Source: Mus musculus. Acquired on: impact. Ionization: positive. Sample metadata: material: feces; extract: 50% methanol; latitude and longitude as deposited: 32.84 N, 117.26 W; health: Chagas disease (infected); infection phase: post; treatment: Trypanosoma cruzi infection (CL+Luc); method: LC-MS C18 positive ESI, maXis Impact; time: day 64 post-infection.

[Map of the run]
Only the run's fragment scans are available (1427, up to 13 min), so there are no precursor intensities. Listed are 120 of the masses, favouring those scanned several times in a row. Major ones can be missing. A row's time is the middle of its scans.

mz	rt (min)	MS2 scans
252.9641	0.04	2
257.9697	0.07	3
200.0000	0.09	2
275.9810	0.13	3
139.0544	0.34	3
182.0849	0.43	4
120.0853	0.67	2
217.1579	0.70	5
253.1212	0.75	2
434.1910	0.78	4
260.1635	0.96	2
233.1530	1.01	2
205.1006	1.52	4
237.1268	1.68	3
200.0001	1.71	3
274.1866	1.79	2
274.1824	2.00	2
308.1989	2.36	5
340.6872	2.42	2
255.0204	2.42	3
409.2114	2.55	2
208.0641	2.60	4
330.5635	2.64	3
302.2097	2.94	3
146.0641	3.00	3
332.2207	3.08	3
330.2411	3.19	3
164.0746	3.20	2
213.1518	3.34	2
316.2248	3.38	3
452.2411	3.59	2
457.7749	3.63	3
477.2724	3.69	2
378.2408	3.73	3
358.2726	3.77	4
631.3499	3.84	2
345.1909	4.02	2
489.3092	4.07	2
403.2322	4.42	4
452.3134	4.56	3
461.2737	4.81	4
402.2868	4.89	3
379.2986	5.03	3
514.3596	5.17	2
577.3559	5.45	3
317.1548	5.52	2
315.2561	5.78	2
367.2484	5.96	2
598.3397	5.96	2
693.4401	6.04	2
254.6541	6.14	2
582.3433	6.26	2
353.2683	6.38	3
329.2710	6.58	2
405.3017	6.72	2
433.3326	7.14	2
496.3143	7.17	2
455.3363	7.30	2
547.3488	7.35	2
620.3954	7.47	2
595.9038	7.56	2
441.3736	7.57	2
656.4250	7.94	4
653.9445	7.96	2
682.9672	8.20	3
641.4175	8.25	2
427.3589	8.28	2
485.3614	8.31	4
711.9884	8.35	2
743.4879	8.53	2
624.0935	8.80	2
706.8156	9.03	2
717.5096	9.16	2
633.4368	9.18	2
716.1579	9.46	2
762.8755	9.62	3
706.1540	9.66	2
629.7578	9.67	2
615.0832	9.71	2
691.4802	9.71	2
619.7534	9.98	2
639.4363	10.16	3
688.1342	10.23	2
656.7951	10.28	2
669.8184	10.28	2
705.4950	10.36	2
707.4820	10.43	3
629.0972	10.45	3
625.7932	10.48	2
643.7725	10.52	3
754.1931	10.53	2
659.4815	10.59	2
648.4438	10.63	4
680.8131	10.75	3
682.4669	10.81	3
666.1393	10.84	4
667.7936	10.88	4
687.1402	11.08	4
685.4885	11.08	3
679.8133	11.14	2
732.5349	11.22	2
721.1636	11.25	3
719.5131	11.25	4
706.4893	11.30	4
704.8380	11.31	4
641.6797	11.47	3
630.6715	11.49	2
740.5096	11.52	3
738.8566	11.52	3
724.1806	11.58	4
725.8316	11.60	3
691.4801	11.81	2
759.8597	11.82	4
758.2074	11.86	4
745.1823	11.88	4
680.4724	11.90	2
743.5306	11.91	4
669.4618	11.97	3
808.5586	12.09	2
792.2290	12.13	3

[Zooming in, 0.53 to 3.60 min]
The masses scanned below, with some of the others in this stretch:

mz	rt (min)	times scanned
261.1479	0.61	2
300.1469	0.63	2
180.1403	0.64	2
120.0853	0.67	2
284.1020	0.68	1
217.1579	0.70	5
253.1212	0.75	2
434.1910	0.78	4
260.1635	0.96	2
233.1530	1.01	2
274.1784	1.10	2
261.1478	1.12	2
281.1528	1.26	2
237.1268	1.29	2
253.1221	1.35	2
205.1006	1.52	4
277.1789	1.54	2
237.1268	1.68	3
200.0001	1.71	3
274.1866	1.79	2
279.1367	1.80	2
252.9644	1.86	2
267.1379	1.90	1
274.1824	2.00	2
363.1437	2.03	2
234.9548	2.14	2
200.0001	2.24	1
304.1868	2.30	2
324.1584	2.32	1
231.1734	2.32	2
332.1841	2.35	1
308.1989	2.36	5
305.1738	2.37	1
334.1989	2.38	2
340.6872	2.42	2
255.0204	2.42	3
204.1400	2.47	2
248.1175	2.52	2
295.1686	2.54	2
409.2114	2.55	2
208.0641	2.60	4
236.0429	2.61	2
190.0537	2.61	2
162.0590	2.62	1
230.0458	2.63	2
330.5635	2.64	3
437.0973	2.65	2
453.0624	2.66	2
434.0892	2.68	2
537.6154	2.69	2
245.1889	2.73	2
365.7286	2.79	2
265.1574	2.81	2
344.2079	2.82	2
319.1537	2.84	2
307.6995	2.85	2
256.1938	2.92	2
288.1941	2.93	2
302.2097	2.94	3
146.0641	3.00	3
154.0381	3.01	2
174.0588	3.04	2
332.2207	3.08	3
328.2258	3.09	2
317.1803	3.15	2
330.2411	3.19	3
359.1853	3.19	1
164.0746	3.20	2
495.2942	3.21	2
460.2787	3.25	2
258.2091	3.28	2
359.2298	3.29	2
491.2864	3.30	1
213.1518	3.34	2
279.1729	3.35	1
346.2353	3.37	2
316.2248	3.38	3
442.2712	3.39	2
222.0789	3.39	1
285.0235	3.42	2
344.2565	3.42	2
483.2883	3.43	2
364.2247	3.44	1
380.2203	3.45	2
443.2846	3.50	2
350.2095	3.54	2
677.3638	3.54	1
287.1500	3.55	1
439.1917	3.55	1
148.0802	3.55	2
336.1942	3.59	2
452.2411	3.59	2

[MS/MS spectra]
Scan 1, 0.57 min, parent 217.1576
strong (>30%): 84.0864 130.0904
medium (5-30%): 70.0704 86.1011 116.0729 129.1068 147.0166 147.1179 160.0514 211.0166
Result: No formula scored well. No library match.

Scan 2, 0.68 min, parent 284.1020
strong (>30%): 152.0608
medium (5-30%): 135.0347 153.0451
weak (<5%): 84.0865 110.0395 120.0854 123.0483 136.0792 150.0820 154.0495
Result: Tentative composition C10H14N5O5+. This scan alone may not settle the call. Much of the strong signal is not assigned to this ion.

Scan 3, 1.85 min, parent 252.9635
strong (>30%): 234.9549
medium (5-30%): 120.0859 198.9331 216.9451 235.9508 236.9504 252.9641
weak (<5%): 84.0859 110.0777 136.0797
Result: Reads as inorganic or metal-containing ion.

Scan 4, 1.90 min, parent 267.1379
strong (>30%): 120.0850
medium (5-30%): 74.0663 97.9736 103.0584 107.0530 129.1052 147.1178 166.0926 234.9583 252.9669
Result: Tentative composition C13H19N2O4+. This scan alone may not settle the call. Much of the strong signal is not assigned to this ion.

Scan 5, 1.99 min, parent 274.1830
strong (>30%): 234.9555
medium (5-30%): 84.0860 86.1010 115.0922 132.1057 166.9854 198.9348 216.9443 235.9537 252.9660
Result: Reads as inorganic or metal-containing ion. This scan alone may not settle the call.

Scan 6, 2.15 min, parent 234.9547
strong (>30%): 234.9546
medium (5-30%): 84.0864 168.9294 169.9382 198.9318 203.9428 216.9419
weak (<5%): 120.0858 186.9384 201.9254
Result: Reads as inorganic or metal-containing ion.

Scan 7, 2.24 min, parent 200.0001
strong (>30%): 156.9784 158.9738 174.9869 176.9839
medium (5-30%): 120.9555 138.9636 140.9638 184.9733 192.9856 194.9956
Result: Reads as inorganic or metal-containing ion.

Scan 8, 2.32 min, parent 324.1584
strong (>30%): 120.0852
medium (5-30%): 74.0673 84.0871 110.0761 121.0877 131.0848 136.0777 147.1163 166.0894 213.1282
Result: Ion formula C15H22N3O5+; adduct and structure open. This scan alone may not settle the call.

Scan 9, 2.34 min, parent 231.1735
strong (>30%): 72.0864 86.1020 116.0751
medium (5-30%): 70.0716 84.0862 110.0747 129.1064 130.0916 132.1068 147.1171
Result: Tentative composition C11H23N2O3+. This scan alone may not settle the call. Much of the strong signal is not assigned to this ion.

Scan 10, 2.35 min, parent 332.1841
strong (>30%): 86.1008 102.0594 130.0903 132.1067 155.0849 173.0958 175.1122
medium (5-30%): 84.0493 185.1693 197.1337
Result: Likely formula C14H25N3O6 ([M+H]+, ion C14H26N3O6+). Much of the strong signal is not assigned to this ion.

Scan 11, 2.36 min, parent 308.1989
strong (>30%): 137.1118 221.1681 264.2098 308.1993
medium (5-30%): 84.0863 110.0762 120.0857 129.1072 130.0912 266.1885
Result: Tentative composition C16H26N3O3+. This scan alone may not settle the call.

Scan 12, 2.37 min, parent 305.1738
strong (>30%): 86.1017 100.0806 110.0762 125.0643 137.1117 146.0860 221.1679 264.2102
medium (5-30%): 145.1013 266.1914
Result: Tentative composition C13H25N2O6+. This scan alone may not settle the call. Much of the strong signal is not assigned to this ion.

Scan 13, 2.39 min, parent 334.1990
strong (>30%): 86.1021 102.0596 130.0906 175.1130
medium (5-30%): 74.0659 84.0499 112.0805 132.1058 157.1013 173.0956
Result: No formula scored well. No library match.

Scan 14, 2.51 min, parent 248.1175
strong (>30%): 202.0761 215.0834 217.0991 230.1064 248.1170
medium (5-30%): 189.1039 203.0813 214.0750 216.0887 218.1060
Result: Losses from the precursor: H2O to 230.1064, CH2O to 218.1060, C2H6O to 202.0761. No formula scored well. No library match.

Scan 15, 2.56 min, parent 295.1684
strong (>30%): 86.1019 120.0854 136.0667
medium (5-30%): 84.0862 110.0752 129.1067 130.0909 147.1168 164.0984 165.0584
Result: Tentative composition C15H23N2O4+. This scan alone may not settle the call. Much of the strong signal is not assigned to this ion.

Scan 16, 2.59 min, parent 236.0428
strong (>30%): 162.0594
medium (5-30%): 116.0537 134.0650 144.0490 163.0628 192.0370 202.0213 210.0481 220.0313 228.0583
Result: Formula candidates: C8H14NO3S2+ 0.13. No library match.

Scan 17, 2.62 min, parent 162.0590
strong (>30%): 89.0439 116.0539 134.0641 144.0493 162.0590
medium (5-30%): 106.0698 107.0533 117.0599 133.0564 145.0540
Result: Tentative composition C6H12NO2S+. This scan alone may not settle the call.
Peak assignments: 89.0439 C4H9S+ loss of C2H3NO2 | 106.0698 C4H12NS+ loss of C2O2 | 107.0533 C4H11OS+ loss of C2HNO | 116.0539 C5H10NS+ loss of CH2O2 | 134.0641 C5H12NOS+ loss of CO | 144.0493 C6H10NOS+ loss of H2O | 162.0590 precursor

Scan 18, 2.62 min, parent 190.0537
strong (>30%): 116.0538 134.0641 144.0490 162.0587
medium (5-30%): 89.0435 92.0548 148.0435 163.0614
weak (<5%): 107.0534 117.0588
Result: Reads as metal adduct ion.

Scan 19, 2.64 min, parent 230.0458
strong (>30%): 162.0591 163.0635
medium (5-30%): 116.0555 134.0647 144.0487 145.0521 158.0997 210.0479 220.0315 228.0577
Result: Likely formula C7H13NO4S ([M+Na]+, ion C7H13NNaO4S+). Another ion of the same compound would help confirm this.
Peak assignments: 134.0647 C5H12NOS+ loss of C2HNaO3 | 144.0487 C6H10NOS+ loss of CH3NaO3 | 162.0591 C6H12NO2S+ loss of CHNaO2

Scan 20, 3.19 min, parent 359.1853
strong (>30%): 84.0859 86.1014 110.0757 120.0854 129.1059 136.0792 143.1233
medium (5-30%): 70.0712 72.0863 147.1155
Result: No formula scored well. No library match.

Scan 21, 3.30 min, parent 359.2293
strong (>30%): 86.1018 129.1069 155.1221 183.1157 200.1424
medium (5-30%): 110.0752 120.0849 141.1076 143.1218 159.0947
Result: Tentative composition C16H31N4O5+. This scan alone may not settle the call. Much of the strong signal is not assigned to this ion.

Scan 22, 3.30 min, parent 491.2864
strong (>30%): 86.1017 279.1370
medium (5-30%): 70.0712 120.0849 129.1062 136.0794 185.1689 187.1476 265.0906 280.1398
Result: Ion formula C25H39N4O6+; adduct and structure open. This scan alone may not settle the call.

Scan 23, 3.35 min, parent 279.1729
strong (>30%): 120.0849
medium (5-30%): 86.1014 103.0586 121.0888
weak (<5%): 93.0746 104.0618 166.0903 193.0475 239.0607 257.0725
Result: Tentative composition C15H23N2O3+. This scan alone may not settle the call. Much of the strong signal is not assigned to this ion.

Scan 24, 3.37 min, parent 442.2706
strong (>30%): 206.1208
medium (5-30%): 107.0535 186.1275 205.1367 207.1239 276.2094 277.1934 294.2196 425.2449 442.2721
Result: Likely formula C25H35N3O4 ([M+H]+, ion C25H36N3O4+).
Peak assignments: 186.1275 C13H16N+ | 205.1367 C12H17N2O+ | 206.1208 C12H16NO2+ | 276.2094 C16H26N3O+ | 277.1934 C16H25N2O2+ | 294.2196 C16H28N3O2+ | 425.2449 C25H33N2O4+ loss of NH3 | 442.2721 precursor
Structure candidates for C25H35N3O4 [M+H]+, most likely first: NCCCCN(CCCNC(=O)CCc1ccc(O)cc1)C(=O)CCc1ccc(O)cc1 (in silico) (0.13) | O=C(CCc1ccc(O)cc1)NCCCCNCCCNC(=O)CCc1ccc(O)cc1 (in silico) (0.05) | other (0.82)

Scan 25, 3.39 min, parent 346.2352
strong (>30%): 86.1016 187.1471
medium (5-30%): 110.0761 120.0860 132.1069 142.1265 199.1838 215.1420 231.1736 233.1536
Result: Likely formula C16H31N3O5 ([M+H]+, ion C16H32N3O5+). Much of the strong signal is not assigned to this ion.

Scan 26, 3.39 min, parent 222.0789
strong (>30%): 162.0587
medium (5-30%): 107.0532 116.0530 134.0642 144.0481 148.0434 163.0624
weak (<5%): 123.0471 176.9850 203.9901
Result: Likely formula C8H15NO4S ([M+H]+, ion C8H16NO4S+).
Peak assignments: 107.0532 C4H11OS+ | 116.0530 C5H10NS+ | 134.0642 C5H12NOS+ loss of C3H4O3 | 144.0481 C6H10NOS+ loss of C2H6O3 | 148.0434 C5H10NO2S+ loss of C3H6O2 | 162.0587 C6H12NO2S+ loss of C2H4O2

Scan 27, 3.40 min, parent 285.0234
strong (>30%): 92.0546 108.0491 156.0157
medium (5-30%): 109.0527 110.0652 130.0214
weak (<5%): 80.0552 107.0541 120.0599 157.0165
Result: [M+H]+ of C10H9ClN4O2S, probably Sulfachloropyridazine, Nc1ccc(S(=O)(=O)Nc2ccc(Cl)nn2)cc1. Much of the strong signal is not assigned to this ion.

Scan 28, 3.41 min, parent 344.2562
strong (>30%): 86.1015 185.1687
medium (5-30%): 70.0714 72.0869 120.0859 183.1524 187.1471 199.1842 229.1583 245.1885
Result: Likely formula C17H33N3O4 ([M+H]+, ion C17H34N3O4+). Much of the strong signal is not assigned to this ion.

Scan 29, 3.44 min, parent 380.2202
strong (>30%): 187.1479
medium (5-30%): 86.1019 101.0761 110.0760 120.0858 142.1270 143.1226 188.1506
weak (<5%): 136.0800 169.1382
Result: Tentatively Thr-Ile-Phe, CCC(C)C(NC(=O)C(N)C(C)O)C(=O)NC(Cc1ccccc1)C(=O)O or a related isomer (C19H29N3O5, [M+H]+). This scan alone may not settle the call.
Peak assignments: 187.1479 C14H19+
Structure candidates for C19H29N3O5 [M+H]+, most likely first: Thr-Ile-Phe, CCC(C)C(NC(=O)C(N)C(C)O)C(=O)NC(Cc1ccccc1)C(=O)O (0.07) | Ile-Thr-Phe, CCC(C)C(N)C(=O)NC(C(=O)NC(Cc1ccccc1)C(=O)O)C(C)O (0.04) | Leu-Thr-Phe, CC(C)CC(N)C(=O)NC(C(=O)NC(Cc1ccccc1)C(=O)O)C(C)O (0.04) | Thr-Leu-Phe, CC(C)CC(NC(=O)C(N)C(C)O)C(=O)NC(Cc1ccccc1)C(=O)O (0.03) | other (0.82)

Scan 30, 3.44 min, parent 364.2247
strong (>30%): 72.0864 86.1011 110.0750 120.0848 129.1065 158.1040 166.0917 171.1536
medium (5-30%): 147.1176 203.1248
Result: No formula scored well. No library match.

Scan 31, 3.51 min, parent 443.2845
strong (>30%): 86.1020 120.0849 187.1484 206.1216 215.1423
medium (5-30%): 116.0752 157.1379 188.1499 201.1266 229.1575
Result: Tentative composition C21H39N4O6+. This scan alone may not settle the call.

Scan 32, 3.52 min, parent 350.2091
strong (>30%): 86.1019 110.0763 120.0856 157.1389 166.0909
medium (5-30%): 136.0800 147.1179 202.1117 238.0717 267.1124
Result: Ion formula C18H28N3O4+; adduct and structure open. This scan alone may not settle the call. Much of the strong signal is not assigned to this ion.

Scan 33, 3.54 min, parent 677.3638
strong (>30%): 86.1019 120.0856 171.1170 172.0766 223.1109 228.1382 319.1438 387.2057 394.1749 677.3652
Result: Tentative composition C31H49N8O9+.
Peak assignments: 171.1170 C13H15+ | 172.0766 C11H10NO+ | 223.1109 C11H15N2O3+ | 677.3652 precursor

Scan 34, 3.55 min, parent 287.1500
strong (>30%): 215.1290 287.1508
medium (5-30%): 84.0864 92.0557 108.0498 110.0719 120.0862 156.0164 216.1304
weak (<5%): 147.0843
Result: Likely formula C12H24O6 ([M+Na]+, ion C12H24NaO6+). This scan alone may not settle the call.
Peak assignments: 215.1290 C11H19O4+ | 287.1508 precursor
Structure candidates for C12H24O6 [M+Na]+, most likely first: 3-[2-[2-(2-propoxyethoxy)ethoxy]ethoxy]propanoic acid, CCCOCCOCCOCCOCCC(=O)O (0.39) | other (0.61)

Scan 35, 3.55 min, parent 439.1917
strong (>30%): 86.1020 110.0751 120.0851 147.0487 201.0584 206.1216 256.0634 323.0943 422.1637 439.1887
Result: Tentative composition C24H27N2O6+. This scan alone may not settle the call.

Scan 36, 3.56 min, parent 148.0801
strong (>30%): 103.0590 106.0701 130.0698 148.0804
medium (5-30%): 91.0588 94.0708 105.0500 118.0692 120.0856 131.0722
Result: Likely formula C6H13NOS ([M+H]+, ion C6H14NOS+). This scan alone may not settle the call.
Peak assignments: 91.0588 C4H11S+ loss of C2H3NO | 103.0590 C5H11S+ loss of CH3NO | 106.0701 C4H12NS+ loss of C2H2O | 118.0692 C5H12NS+ loss of CH2O | 120.0856 C5H14NS+ loss of CO | 130.0698 C6H12NS+ loss of H2O | 148.0804 precursor

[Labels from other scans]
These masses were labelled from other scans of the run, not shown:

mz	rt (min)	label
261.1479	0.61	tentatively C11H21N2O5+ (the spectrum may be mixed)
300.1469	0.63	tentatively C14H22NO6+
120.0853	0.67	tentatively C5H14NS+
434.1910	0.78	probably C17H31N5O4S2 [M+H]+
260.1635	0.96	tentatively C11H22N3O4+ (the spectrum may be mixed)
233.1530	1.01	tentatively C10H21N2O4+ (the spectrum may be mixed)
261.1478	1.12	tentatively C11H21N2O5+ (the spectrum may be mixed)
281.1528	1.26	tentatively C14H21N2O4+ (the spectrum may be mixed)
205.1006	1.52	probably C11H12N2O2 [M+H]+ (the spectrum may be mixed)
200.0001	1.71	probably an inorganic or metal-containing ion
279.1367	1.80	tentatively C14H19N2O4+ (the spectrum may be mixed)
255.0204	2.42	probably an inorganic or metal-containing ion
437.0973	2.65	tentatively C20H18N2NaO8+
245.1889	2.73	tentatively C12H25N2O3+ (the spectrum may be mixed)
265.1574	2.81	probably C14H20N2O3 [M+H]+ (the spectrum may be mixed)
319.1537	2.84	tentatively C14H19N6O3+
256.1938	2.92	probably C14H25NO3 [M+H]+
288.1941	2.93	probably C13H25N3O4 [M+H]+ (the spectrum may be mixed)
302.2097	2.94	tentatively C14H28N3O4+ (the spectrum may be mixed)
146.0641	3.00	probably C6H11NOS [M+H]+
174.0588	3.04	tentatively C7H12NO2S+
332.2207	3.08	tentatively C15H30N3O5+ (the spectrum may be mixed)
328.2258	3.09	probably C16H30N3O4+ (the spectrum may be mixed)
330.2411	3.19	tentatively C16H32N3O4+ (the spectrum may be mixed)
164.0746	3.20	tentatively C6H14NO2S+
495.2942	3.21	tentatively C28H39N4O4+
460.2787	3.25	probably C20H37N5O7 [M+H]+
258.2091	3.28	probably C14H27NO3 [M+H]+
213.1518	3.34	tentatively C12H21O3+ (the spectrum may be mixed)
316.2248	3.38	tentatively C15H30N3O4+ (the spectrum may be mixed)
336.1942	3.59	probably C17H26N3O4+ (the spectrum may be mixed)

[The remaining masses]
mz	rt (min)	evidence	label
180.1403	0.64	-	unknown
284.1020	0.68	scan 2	tentatively C10H14N5O5+ (the spectrum may be mixed)
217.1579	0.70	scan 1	unknown
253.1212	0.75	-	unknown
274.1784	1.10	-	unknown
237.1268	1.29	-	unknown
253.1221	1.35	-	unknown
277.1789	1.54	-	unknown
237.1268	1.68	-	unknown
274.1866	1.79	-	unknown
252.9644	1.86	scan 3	probably an inorganic or metal-containing ion
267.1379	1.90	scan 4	tentatively C13H19N2O4+ (the spectrum may be mixed)
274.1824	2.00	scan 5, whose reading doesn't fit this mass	unknown
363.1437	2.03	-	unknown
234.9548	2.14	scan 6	probably an inorganic or metal-containing ion
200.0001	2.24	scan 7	probably an inorganic or metal-containing ion
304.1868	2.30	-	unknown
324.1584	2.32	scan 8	probably C15H22N3O5+
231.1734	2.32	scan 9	tentatively C11H23N2O3+ (the spectrum may be mixed)
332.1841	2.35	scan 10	probably C14H25N3O6 [M+H]+ (the spectrum may be mixed)
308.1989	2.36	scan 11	tentatively C16H26N3O3+
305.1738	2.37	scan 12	tentatively C13H25N2O6+ (the spectrum may be mixed)
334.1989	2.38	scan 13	unknown
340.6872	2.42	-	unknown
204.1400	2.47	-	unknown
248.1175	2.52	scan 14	unknown
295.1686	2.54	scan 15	tentatively C15H23N2O4+ (the spectrum may be mixed)
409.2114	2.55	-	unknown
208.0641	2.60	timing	probably [M+H]+ of the molecule that gives 230.0458 (C7H13NO4S)
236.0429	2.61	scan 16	unknown
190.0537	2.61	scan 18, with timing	probably [M+H-H2O]+ of the molecule that gives 230.0458 (C7H13NO4S)
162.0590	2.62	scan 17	tentatively C6H12NO2S+
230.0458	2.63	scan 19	probably C7H13NO4S [M+Na]+
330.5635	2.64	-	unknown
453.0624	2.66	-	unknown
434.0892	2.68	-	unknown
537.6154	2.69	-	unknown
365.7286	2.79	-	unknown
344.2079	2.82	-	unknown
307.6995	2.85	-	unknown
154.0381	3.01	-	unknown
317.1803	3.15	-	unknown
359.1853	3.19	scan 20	unknown
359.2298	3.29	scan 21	tentatively C16H31N4O5+ (the spectrum may be mixed)
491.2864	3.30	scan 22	probably C25H39N4O6+
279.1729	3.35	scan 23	tentatively C15H23N2O3+ (the spectrum may be mixed)
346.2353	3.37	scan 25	probably C16H31N3O5 [M+H]+ (the spectrum may be mixed)
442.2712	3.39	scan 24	probably C25H35N3O4 [M+H]+
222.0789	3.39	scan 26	probably C8H15NO4S [M+H]+
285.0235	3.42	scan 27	likely Sulfachloropyridazine, C10H9ClN4O2S [M+H]+ (the spectrum may be mixed), often an added standard
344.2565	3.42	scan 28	probably C17H33N3O4 [M+H]+ (the spectrum may be mixed)
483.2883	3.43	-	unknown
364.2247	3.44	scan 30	unknown
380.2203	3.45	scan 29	tentatively Thr-Ile-Phe or an isomer, C19H29N3O5 [M+H]+
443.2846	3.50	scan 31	tentatively C21H39N4O6+
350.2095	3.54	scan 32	probably C18H28N3O4+ (the spectrum may be mixed)
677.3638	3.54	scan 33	tentatively C31H49N8O9+
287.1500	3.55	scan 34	probably C12H24O6 [M+Na]+
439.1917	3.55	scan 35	tentatively C24H27N2O6+
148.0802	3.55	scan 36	probably C6H13NOS [M+H]+
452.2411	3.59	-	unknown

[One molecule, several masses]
- At 2.63 min, 3 masses probably come from one molecule, C7H13NO4S: 230.0458 [M+Na]+, 208.0641 [M+H]+ and 190.0537 [M+H-H2O]+.